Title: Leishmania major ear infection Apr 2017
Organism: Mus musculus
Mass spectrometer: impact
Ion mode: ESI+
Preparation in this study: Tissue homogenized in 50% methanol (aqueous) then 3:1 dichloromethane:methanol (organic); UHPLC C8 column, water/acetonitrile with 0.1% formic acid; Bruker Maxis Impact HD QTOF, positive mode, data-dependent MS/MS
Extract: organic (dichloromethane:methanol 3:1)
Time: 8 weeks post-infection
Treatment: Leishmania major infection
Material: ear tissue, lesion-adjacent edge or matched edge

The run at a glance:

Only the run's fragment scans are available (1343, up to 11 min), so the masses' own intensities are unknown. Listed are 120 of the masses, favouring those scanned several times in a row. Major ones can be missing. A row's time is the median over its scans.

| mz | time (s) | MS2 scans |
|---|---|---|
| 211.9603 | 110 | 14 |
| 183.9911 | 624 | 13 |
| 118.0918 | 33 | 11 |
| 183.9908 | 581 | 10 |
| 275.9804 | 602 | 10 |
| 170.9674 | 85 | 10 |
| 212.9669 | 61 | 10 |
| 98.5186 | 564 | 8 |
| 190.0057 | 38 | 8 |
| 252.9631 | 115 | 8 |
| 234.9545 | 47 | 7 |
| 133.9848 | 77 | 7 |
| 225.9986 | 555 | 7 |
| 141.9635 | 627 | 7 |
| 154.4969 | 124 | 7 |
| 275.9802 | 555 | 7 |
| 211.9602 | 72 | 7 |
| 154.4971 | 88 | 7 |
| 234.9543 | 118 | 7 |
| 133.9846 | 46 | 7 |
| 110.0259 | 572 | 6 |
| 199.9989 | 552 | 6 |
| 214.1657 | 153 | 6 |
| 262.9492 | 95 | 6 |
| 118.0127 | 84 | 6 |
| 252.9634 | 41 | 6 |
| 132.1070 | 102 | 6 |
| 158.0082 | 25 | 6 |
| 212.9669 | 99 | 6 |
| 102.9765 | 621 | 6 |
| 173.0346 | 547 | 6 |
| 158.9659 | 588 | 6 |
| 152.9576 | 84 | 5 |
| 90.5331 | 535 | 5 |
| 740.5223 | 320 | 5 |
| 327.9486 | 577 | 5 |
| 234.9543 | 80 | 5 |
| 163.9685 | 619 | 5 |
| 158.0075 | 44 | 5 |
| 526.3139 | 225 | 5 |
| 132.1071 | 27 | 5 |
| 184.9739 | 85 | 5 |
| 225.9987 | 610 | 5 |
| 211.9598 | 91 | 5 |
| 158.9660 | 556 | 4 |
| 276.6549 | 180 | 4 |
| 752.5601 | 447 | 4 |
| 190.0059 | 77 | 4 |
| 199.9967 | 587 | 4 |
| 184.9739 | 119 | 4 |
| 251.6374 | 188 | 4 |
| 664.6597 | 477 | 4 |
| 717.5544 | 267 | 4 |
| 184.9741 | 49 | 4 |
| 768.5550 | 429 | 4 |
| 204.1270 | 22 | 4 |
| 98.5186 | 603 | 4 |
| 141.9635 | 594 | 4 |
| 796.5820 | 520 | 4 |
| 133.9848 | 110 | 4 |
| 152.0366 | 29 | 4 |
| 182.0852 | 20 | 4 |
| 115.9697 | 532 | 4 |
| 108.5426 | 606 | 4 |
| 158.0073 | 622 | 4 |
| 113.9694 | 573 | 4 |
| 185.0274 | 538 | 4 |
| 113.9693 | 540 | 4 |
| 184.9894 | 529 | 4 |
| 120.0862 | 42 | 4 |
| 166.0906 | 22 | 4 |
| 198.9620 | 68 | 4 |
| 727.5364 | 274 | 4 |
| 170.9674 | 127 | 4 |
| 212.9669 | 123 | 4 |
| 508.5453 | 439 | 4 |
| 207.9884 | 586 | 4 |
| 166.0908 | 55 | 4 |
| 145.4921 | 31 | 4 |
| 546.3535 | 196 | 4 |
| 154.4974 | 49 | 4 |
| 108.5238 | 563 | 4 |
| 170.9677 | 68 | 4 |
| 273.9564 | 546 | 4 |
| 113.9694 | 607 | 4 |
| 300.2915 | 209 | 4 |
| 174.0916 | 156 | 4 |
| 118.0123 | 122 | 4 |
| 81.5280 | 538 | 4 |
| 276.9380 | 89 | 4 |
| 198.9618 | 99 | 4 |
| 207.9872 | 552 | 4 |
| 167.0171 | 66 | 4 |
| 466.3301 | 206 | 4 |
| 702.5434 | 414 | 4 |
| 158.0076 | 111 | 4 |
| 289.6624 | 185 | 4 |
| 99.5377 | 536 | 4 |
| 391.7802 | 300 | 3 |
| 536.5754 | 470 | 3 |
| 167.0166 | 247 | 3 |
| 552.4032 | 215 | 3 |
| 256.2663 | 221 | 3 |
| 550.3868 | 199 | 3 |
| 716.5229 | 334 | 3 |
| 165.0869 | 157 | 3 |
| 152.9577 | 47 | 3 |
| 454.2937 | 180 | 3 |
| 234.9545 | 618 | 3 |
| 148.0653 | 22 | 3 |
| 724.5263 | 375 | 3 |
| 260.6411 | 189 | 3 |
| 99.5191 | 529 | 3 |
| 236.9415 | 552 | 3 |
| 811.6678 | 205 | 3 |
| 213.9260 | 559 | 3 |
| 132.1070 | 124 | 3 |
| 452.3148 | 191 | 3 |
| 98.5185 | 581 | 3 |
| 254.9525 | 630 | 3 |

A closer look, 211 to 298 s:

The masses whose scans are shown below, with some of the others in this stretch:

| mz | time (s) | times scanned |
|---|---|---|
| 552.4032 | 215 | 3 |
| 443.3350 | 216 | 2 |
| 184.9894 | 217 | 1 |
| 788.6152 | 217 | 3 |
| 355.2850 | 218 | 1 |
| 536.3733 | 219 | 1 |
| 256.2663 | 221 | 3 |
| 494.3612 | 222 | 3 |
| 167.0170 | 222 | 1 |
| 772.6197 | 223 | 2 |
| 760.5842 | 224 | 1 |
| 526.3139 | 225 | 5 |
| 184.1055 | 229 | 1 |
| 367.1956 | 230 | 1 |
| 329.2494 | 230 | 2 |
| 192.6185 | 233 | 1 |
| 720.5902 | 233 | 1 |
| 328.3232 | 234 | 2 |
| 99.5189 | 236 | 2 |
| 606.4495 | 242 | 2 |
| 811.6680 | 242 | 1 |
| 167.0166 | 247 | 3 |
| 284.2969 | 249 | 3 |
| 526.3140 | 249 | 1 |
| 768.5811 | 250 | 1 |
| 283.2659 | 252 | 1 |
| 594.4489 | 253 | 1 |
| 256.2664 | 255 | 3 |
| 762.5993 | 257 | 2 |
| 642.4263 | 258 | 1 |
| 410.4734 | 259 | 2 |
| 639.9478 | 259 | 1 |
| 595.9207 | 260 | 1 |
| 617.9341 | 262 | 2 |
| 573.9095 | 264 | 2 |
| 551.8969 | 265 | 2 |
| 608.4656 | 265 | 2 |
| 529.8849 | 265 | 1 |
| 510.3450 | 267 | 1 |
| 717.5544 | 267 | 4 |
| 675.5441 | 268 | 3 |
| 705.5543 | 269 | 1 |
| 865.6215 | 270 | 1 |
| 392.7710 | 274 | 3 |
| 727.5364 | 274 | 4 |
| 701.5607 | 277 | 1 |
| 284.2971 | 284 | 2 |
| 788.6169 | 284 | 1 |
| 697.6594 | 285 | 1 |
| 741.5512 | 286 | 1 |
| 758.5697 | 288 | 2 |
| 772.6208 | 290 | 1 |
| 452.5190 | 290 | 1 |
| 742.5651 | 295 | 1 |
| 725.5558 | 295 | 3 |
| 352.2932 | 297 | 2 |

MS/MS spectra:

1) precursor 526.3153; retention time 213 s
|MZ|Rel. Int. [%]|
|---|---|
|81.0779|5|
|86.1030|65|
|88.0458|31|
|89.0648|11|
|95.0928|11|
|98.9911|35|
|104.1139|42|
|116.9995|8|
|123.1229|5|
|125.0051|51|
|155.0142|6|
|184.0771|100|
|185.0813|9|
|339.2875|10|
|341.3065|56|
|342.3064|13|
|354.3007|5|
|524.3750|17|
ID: Ion formula probably C24H49NO9P+. Much of the strong signal is not assigned to this ion.

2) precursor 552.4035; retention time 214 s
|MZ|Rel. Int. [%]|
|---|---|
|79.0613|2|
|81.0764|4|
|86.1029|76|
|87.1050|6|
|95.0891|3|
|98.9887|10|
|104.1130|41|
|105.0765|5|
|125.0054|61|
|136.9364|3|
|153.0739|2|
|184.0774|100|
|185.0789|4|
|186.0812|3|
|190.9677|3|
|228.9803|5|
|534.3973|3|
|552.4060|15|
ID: A weak lead: LPC 20:0 or its isomer PC O-20:0, C28H58NO7P, [M+H]+. Much of the strong signal is not assigned to this ion.

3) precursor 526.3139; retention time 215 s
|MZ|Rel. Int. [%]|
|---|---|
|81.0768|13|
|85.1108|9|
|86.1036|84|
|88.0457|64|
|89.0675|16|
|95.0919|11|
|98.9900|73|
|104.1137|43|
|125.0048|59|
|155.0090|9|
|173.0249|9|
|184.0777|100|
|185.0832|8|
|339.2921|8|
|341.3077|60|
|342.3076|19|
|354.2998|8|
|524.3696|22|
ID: C24H49NO9P+; most likely C24H48NO9P as [M+H]+. No structure assigned. Much of the strong signal is not assigned to this ion.

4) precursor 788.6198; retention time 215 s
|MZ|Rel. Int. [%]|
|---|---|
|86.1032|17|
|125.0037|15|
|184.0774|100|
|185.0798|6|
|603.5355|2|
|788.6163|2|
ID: C44H87NO8P+; most likely C44H86NO8P as [M+H]+. No structure assigned. (p = 0.95)

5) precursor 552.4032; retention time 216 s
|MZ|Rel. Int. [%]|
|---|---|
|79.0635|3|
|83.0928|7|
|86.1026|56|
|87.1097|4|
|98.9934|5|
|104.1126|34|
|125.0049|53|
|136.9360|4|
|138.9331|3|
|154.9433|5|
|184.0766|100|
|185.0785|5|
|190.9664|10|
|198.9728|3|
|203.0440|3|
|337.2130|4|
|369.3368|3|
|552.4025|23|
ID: A weak lead: LPC 20:0, C28H58NO7P, [M+H]+. Much of the strong signal is not assigned to this ion.

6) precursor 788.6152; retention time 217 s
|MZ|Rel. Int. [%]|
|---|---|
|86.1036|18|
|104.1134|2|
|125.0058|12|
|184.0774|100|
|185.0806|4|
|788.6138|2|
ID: C44H87NO8P+; most likely C44H86NO8P as [M+H]+. No structure assigned. (p = 0.95)

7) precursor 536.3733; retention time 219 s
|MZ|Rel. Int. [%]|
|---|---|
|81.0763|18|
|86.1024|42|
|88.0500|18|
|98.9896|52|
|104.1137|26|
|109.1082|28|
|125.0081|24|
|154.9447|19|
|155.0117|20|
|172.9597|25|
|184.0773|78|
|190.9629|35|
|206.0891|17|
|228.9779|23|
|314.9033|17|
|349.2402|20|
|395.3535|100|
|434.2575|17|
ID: Mass differences fit C2H8NO4P to 395.3535. Ion formula probably C27H55NO7P+. Much of the strong signal is not assigned to this ion.

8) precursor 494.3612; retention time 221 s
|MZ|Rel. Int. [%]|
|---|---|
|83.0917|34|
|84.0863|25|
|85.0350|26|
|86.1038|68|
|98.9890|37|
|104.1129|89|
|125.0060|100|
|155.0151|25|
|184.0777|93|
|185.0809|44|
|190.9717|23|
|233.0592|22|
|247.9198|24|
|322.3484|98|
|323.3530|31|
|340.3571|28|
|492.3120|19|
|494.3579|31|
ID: Ion formula C25H53NO6P+; adduct and structure open. This scan alone may not settle the call. Much of the strong signal is not assigned to this ion.

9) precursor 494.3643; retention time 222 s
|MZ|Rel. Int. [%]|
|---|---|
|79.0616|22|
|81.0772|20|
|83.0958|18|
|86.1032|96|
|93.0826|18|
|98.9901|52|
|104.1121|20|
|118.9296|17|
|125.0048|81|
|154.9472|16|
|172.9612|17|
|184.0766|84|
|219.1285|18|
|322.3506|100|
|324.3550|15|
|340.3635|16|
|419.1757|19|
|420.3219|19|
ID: Ion formula probably C25H53NO6P+. This scan alone may not settle the call. Much of the strong signal is not assigned to this ion.

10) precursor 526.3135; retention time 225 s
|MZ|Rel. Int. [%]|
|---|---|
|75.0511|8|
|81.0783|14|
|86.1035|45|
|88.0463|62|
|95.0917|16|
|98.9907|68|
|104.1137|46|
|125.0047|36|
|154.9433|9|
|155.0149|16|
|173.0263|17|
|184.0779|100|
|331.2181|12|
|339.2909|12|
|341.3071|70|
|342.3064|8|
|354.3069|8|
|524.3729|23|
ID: A weak lead: LPS 18:0, C24H48NO9P, [M+H]+. Much of the strong signal is not assigned to this ion.

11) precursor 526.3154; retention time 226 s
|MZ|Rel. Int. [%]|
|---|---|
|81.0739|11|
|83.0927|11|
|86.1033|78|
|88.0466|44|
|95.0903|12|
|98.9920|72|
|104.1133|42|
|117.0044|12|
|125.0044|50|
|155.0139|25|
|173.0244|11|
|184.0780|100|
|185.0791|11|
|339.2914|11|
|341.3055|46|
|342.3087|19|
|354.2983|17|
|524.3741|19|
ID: A weak lead: PC 16:0;O, C24H48NO9P, [M+H]+. Much of the strong signal is not assigned to this ion.

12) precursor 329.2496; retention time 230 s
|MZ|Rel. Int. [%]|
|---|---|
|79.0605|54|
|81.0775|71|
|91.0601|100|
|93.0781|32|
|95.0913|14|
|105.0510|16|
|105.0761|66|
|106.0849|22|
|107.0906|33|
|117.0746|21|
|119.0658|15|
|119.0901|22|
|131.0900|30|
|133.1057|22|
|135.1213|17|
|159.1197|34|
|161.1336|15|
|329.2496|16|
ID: Formula: undetermined. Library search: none.

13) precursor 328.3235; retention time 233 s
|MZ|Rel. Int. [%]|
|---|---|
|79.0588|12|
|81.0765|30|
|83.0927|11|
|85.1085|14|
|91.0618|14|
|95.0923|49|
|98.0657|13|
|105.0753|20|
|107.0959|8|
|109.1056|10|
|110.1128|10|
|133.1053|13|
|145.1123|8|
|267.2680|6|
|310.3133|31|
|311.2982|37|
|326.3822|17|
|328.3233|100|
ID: Mass differences fit NH3 to 311.2982, H2O to 310.3133. Ion formula probably C20H42NO2+. Much of the strong signal is not assigned to this ion.

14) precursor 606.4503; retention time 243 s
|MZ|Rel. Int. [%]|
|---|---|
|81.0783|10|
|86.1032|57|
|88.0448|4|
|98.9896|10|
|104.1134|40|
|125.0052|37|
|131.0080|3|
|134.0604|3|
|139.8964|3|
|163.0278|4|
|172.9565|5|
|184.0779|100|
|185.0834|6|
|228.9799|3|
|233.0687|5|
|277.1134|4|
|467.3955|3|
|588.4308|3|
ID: C32H65NO7P+; most likely C32H64NO7P as [M+H]+. No structure assigned. Much of the strong signal is not assigned to this ion.

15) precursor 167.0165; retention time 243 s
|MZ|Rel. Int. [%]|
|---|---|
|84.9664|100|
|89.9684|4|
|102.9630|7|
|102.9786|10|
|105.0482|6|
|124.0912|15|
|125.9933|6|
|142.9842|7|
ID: Likely inorganic or metal-containing ion. This scan alone may not settle the call. (p = 0.65)

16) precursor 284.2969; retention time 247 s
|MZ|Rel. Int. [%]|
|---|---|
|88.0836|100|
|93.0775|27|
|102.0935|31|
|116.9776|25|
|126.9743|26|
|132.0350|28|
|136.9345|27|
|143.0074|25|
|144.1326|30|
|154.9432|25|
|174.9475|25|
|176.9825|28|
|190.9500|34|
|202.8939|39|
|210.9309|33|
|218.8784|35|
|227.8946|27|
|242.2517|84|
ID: Mass differences fit C3H6 to 242.2517. Formula: undetermined. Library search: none.

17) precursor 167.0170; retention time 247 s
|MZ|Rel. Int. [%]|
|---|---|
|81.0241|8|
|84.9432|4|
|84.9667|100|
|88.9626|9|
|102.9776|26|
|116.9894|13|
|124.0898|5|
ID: Likely inorganic or metal-containing ion. This scan alone may not settle the call. (p = 0.77)

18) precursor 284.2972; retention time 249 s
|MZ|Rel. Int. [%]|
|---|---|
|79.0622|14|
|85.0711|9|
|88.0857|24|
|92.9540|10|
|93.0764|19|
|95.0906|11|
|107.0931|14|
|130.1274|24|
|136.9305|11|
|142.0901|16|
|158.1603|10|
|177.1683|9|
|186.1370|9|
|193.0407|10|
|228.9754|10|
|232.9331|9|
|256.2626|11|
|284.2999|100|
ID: Formula: undetermined. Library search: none.

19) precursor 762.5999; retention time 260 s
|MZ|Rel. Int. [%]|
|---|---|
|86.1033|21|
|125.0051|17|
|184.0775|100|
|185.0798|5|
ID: C42H85NO8P+; most likely C42H84NO8P as [M+H]+. No structure assigned. (p = 0.97)

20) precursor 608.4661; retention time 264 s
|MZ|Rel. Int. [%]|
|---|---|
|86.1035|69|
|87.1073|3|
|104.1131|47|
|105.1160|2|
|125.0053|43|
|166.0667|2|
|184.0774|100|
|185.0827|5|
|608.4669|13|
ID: C32H67NO7P+; most likely C32H66NO7P as [M+H]+. No structure assigned. Much of the strong signal is not assigned to this ion.

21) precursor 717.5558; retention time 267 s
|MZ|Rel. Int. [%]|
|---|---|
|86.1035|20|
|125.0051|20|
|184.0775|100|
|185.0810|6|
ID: Ion formula probably C39H78N2O7P+.

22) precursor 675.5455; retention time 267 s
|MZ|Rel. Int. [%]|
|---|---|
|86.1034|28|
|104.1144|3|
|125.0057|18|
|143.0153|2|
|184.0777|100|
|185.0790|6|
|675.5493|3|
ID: Likely the lipid SM 32:1;O2 (C37H75N2O6P, [M+H]+). This scan alone may not settle the call. (p = 0.80)

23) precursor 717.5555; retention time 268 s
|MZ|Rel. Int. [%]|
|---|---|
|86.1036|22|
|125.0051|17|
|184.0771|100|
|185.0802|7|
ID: Ion formula probably C39H78N2O7P+.

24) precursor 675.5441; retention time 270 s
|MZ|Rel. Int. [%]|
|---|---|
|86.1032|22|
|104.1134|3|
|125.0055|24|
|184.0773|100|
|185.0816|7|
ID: Likely the lipid SM 32:1;O2 (C37H75N2O6P, [M+H]+). This scan alone may not settle the call. (p = 0.75)

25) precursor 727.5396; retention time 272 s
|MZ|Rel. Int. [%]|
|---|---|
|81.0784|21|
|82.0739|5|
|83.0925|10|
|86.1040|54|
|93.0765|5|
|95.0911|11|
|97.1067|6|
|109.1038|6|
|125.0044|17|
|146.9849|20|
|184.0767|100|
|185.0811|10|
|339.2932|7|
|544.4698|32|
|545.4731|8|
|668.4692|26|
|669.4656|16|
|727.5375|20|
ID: Mass differences fit C3H9N to 668.4692. Ion formula probably C38H77N2NaO7P+. (p = 0.53)

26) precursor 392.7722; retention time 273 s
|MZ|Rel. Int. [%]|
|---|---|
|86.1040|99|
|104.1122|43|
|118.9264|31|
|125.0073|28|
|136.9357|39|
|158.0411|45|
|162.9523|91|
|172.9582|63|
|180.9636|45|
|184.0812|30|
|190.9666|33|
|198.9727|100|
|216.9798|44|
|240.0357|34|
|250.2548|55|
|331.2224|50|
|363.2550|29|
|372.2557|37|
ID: Likely inorganic or metal-containing ion. This scan alone may not settle the call. (p = 0.78)

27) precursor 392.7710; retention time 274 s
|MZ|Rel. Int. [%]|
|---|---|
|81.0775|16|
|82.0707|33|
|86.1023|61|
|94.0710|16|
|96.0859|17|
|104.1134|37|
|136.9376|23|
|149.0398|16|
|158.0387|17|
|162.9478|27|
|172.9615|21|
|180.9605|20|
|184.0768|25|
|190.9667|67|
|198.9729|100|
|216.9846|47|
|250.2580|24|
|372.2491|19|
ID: Likely inorganic or metal-containing ion. This scan alone may not settle the call. (p = 0.78)

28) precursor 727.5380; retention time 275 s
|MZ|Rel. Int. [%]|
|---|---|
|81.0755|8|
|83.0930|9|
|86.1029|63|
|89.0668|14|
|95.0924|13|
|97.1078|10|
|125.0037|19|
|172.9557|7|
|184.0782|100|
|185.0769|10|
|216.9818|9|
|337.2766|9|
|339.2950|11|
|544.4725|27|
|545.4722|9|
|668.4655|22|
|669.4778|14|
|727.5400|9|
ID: Mass differences fit C3H9N to 668.4655. Ion formula probably C38H77N2NaO7P+. (p = 0.53)

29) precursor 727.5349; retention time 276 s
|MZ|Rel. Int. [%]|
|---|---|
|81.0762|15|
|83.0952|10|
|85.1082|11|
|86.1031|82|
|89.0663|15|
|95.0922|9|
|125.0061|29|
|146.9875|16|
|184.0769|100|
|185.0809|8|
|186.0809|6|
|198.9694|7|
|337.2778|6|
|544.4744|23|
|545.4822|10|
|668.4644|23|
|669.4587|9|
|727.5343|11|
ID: Mass differences fit C3H9N to 668.4644. Ion formula probably C38H77N2NaO7P+.

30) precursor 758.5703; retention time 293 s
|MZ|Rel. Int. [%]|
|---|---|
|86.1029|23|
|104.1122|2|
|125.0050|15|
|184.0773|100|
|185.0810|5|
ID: A weak lead: PC 34:2, C42H80NO8P, [M+H]+. (p = 0.53)

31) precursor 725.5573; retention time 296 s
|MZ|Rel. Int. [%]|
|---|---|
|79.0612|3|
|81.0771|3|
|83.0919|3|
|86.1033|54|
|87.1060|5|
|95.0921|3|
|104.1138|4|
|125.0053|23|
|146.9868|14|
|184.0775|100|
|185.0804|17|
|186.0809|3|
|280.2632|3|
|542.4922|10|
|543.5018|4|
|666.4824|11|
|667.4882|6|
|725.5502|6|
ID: C41H78N2O6P+; most likely C41H77N2O6P as [M+H]+. No structure assigned.

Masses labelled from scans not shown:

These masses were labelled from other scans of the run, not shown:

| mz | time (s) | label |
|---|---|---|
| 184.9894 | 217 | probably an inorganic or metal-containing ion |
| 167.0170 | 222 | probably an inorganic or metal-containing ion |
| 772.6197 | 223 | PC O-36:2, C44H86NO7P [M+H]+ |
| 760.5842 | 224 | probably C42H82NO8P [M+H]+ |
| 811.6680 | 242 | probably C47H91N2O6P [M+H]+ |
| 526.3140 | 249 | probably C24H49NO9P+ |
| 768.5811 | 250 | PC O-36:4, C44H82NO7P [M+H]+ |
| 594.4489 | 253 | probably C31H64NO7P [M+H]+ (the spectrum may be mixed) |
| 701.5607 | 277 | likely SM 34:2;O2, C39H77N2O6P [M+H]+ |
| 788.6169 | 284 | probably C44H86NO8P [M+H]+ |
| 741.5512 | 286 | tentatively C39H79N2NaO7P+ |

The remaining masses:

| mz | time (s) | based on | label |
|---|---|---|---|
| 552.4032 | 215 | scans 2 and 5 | tentatively LPC 20:0 or its isomer PC O-20:0, C28H58NO7P [M+H]+ (the spectrum may be mixed) |
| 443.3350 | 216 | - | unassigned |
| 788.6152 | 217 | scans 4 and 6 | probably C44H86NO8P [M+H]+ |
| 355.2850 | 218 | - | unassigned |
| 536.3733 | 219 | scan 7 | tentatively C27H55NO7P+ (the spectrum may be mixed) |
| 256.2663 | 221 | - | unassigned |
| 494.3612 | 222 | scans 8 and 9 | probably C25H53NO6P+ (the spectrum may be mixed) |
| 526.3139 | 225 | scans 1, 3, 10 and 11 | tentatively LPS 18:0, C24H48NO9P [M+H]+ (the spectrum may be mixed) |
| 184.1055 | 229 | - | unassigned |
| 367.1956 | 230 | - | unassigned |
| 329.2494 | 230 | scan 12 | unassigned |
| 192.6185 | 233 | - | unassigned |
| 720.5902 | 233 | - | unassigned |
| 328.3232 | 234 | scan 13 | tentatively C20H42NO2+ (the spectrum may be mixed) |
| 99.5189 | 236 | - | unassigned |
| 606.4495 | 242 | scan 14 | probably C32H64NO7P [M+H]+ (the spectrum may be mixed) |
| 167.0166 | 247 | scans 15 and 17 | probably an inorganic or metal-containing ion |
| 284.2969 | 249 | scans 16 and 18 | unassigned |
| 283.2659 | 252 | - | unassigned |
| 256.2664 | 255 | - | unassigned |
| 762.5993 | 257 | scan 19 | probably C42H84NO8P [M+H]+ |
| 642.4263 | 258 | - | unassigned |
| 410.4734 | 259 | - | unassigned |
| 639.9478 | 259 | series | probably a PEG-type polymer or detergent, one of a series 44.026 Da apart in neutral mass |
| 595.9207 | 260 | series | probably a PEG-type polymer or detergent, one of a series 44.026 Da apart in neutral mass |
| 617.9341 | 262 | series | probably a PEG-type polymer or detergent, one of a series 44.026 Da apart in neutral mass |
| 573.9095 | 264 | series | probably a PEG-type polymer or detergent, one of a series 44.026 Da apart in neutral mass |
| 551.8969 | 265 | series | probably a PEG-type polymer or detergent, one of a series 44.026 Da apart in neutral mass |
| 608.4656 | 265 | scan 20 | probably C32H66NO7P [M+H]+ (the spectrum may be mixed) |
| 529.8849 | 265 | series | probably a PEG-type polymer or detergent, one of a series 44.026 Da apart in neutral mass |
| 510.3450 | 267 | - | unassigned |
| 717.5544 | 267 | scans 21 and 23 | tentatively C39H78N2O7P+ |
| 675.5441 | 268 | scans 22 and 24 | likely SM 32:1;O2, C37H75N2O6P [M+H]+ |
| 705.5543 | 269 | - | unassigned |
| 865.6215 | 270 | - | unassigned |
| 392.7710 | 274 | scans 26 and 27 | probably an inorganic or metal-containing ion |
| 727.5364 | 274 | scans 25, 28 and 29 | tentatively C38H77N2NaO7P+ |
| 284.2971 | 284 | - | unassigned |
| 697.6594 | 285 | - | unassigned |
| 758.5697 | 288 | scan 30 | tentatively PC 34:2, C42H80NO8P [M+H]+ |
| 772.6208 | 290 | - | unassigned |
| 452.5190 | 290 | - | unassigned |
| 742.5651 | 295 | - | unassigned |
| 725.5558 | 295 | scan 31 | probably C41H77N2O6P [M+H]+ |
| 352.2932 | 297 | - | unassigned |